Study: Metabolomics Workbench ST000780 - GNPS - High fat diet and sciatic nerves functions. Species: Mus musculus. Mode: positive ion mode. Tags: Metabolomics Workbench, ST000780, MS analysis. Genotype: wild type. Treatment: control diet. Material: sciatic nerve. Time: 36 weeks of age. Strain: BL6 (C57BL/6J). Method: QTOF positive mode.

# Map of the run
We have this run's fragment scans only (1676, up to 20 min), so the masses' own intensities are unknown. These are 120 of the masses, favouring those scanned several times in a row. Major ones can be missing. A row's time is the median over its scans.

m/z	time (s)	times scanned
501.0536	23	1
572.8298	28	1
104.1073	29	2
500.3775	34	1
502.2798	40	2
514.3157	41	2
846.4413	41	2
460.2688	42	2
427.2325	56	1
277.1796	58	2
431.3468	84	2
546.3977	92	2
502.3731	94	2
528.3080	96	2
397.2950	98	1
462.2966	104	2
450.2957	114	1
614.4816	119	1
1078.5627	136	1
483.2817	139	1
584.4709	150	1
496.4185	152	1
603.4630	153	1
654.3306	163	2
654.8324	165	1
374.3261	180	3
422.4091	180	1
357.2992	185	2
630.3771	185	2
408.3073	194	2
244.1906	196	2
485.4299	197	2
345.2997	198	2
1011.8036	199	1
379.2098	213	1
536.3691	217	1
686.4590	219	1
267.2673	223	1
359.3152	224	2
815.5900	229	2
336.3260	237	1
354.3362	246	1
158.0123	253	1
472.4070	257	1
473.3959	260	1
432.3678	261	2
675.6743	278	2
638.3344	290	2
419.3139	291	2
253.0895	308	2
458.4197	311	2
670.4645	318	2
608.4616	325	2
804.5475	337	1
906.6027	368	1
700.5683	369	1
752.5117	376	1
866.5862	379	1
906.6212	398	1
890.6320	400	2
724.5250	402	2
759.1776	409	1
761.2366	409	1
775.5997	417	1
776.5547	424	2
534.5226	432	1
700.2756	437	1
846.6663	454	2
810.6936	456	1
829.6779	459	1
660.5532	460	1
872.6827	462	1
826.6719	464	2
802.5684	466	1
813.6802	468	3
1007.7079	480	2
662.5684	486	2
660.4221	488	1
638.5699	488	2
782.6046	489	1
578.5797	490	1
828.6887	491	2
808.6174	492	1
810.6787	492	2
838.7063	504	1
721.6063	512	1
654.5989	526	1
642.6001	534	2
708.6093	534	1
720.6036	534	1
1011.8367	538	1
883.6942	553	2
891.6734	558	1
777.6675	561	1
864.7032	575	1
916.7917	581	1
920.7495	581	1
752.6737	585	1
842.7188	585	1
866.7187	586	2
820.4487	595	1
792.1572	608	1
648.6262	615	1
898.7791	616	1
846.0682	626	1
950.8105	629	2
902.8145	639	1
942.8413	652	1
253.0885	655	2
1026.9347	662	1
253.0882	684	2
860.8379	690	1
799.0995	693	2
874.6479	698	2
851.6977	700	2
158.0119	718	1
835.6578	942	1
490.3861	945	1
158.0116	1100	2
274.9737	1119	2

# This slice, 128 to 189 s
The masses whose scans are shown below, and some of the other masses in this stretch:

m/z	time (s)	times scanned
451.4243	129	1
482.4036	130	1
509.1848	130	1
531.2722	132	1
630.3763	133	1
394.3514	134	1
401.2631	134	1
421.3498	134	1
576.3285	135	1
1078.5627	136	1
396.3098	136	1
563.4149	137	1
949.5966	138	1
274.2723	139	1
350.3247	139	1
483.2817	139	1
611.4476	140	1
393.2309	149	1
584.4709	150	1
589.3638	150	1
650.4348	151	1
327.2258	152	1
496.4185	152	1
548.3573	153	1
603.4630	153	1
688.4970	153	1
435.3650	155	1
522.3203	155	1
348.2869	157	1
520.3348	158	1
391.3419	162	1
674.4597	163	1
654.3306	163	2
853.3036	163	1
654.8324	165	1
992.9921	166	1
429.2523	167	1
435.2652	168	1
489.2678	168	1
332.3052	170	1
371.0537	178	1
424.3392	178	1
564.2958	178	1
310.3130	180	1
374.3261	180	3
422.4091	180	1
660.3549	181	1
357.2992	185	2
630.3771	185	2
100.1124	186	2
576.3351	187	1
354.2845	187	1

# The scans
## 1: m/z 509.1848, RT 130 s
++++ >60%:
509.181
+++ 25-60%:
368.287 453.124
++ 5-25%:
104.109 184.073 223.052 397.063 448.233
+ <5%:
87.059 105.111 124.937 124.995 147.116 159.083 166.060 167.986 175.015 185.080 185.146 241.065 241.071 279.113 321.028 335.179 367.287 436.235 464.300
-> Neutral losses: C4H8 to 453.124, C12H20O10 to 185.080.

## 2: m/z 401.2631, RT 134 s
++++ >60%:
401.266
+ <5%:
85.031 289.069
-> Ion formula C23H38NaO4+; adduct and structure open. Another ion of the same compound would help confirm this.

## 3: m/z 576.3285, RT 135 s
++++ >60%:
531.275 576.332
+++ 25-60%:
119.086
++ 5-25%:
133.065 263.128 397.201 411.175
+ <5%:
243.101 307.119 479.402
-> Tentative formulas, best first: C26H52NNaO9P+ 0.11. Neutral losses: C2H7N to 531.275. By mass alone: 119.086 C9H11+.

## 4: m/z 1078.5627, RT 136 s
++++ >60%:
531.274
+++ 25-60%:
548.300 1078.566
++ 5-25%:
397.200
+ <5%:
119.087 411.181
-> Ion formula probably C66H80NO12+. Another ion of the same compound would help confirm this. Some main peaks are unassigned, so the spectrum may be mixed.

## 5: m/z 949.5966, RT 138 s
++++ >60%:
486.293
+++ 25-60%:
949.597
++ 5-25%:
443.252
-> Probably LPE O-18:2, C23H46NO6P, as [2M+Na]+. Another ion of the same compound would help confirm this. (p = 0.71)

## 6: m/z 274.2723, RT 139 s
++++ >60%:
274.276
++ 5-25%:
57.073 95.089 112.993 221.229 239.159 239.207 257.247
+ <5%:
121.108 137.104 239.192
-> Ion formula C16H36NO2+; adduct and structure open.

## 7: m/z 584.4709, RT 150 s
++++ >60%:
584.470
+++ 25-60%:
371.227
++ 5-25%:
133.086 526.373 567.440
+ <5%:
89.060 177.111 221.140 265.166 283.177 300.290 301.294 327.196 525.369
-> Tentatively CCCCCCCCCCCCCCOCCOCCOCCOCCOCCOCCOCCOCCO or a related isomer (C30H62O9, [M+NH4]+). (p = 0.51).
Annotated peaks: m/z 89.060 C4H9O2+; m/z 133.086 C6H13O3+; m/z 177.111 C8H17O4+; m/z 221.140 C10H21O5+; m/z 283.177 C12H27O7+; m/z 371.227 C16H35O9+; m/z 584.470 precursor
Possible structures for C30H62O9 [M+NH4]+ (probability): CCCCCCCCCCCCCCOCCOCCOCCOCCOCCOCCOCCOCCO 0.39; CCCCCCCCCCCCC(C)OCCOCCOCCOCCOCCOCCOCCOCCO (in silico) 0.05; not listed 0.56

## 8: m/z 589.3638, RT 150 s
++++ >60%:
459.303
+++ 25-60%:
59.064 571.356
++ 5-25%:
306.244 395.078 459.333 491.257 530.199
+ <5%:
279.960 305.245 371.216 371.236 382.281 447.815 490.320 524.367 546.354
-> Tentative formulas, best first: C29H53N2O10+ 0.17. Neutral losses: H2O to 571.356.

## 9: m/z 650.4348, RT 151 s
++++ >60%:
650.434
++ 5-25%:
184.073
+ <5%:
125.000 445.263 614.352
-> A weak lead: PC 25:1;O, C33H64NO9P, [M+H]+. (p = 0.53).
Annotated peaks: m/z 125.000 C2H6O4P+; m/z 184.073 C5H15NO4P+; m/z 650.434 precursor

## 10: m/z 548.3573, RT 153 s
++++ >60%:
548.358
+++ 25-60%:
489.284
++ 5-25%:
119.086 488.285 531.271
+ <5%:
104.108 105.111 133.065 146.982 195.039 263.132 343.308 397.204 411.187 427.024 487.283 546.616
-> A weak lead: LPC 18:0 or its isomer PC O-18:0, C26H54NO7P, [M+Na]+. The selected precursor is its M+2 isotope peak. (p = 0.61)

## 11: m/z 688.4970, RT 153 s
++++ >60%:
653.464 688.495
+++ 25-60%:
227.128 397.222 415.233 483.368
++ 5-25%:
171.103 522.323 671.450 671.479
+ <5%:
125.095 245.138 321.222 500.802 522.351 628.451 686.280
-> Ion formula probably C37H70NO10+.
Annotated peaks: m/z 125.095 C8H13O+; m/z 171.103 C9H15O3+; m/z 227.128 C12H19O4+; m/z 321.222 C23H29O+; m/z 415.233 C21H35O8+; m/z 483.368 C28H51O6+; m/z 522.323 C25H48NO10+ (loss of C12H22); m/z 653.464 C37H65O9+ (loss of H2O + NH3); m/z 671.479 C37H67O10+ (loss of NH3); m/z 688.495 precursor

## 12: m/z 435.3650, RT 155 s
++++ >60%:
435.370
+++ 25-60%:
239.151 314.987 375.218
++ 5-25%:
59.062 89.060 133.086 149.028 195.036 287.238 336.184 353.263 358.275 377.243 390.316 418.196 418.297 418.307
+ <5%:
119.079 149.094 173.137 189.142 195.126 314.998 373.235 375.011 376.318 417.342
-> Ion formula probably C24H51O6+. This scan alone may not settle the call.

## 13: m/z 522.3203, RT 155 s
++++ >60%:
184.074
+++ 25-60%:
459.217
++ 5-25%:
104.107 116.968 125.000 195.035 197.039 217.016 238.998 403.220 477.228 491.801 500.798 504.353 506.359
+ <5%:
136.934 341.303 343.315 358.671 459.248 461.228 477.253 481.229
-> A weak lead: PC 17:1, C25H49NO8P, [M]+.

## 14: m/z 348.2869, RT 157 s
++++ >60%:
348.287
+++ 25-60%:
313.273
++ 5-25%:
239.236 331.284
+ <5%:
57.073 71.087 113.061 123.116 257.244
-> Probably NAE 18:1, C20H39NO2, as [M+Na]+. Another ion of the same compound would help confirm this. (p = 0.74).
Annotated peaks: m/z 113.061 C6H9O2+; m/z 239.236 C16H31O+ (loss of C4H8NNaO); m/z 348.287 precursor

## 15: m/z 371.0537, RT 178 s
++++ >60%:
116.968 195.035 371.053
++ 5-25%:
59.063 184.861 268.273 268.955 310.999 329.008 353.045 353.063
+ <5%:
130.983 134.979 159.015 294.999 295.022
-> Reads as metal adduct ion. (p = 0.78)

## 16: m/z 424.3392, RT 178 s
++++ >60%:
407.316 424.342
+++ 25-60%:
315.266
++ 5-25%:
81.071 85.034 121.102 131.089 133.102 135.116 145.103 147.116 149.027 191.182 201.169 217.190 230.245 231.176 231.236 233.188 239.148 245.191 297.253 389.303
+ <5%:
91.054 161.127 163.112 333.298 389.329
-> Likely formula C25H42O4 ([M+NH4]+, ion C25H46NO4+). (p = 0.92).
Annotated peaks: m/z 81.071 C6H9+; m/z 91.054 C7H7+; m/z 121.102 C9H13+; m/z 133.102 C10H13+; m/z 135.116 C10H15+; m/z 145.103 C11H13+; m/z 147.116 C11H15+; m/z 163.112 C11H15O+; m/z 231.176 C16H23O+; m/z 315.266 C22H35O+; m/z 333.298 C19H41O4+ (loss of C6H5N); m/z 389.303 C25H41O3+ (loss of H2O + NH3); m/z 407.316 C25H43O4+ (loss of NH3); m/z 424.342 precursor

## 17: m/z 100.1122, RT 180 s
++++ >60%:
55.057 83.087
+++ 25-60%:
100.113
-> Ion formula C6H14N+; adduct and structure open.

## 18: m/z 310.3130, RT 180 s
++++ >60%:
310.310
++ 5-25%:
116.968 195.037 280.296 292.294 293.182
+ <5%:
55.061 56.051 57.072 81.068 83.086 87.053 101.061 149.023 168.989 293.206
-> By mass alone: 101.061 C5H9O2+, 83.086 C6H11+.

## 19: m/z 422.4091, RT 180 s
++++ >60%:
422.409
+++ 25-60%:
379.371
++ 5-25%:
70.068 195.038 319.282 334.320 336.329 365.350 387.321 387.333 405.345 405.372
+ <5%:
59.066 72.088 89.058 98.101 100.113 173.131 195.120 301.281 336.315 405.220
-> Tentative formulas, best first: C26H52N3O+ 0.18. By mass alone: 100.113 C6H14N+.

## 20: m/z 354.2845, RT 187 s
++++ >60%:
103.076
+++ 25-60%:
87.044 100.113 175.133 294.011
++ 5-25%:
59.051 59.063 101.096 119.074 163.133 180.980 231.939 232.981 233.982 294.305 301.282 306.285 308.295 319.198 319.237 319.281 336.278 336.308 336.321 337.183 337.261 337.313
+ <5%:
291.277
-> Neutral losses: NH3 to 337.261. By mass alone: 163.133 C8H19O3+, 100.113 C6H14N+, 87.044 C4H7O2+.

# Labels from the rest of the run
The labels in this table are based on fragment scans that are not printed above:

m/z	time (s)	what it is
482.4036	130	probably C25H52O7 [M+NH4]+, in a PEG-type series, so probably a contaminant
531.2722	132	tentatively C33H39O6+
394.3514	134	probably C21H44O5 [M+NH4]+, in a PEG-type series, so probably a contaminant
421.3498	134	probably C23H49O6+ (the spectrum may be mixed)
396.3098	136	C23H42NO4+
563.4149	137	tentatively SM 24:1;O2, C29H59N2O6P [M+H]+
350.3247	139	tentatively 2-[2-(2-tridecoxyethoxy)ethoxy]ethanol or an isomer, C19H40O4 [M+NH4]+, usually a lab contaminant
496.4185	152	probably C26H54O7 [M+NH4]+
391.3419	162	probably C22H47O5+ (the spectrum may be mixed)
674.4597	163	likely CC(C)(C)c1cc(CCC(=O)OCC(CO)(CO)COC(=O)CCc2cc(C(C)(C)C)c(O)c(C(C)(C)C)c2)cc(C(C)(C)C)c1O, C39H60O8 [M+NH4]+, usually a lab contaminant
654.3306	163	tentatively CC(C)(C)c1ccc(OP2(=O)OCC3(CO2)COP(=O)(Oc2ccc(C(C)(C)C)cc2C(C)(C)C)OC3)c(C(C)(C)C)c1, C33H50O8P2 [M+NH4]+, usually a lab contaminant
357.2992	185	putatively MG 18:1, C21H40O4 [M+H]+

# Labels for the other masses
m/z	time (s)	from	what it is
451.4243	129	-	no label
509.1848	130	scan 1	no label
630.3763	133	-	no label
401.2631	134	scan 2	probably C23H38NaO4+
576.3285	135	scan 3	no label
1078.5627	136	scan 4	tentatively C66H80NO12+ (the spectrum may be mixed)
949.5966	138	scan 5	likely LPE O-18:2, C23H46NO6P [2M+Na]+
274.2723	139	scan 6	probably C16H36NO2+
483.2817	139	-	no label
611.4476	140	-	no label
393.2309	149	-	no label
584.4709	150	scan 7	tentatively CCCCCCCCCCCCCCOCCOCCOCCOCCOCCOCCOCCOCCO or an isomer, C30H62O9 [M+NH4]+, usually a lab contaminant
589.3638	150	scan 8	no label
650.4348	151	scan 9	tentatively PC 25:1;O, C33H64NO9P [M+H]+
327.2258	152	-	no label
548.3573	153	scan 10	perhaps an isotope peak of C26H54NNaO7P+
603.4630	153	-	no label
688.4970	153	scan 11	tentatively C37H70NO10+
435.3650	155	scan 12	tentatively C24H51O6+
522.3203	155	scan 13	tentatively PC 17:1, C25H49NO8P [M]+
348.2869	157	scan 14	likely NAE 18:1, C20H39NO2 [M+Na]+
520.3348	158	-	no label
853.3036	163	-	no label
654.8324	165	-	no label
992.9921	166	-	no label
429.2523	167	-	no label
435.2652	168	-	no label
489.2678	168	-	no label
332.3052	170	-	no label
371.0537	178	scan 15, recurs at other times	probably a metal adduct ion (perhaps background, or a peak's tail)
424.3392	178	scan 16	probably C25H42O4 [M+NH4]+
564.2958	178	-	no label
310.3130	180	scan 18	no label
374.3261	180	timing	probably [M+NH4]+ of the molecule that gives 357.2992 (putatively MG 18:1)
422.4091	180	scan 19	no label
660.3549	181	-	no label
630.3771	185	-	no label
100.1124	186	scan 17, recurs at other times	probably C6H14N+ (perhaps background, or a peak's tail)
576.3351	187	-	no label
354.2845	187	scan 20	no label

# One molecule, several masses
- At 185 s, 2 masses probably come from one molecule, putatively MG 18:1 (C21H40O4): 357.2992 [M+H]+ and 374.3261 [M+NH4]+.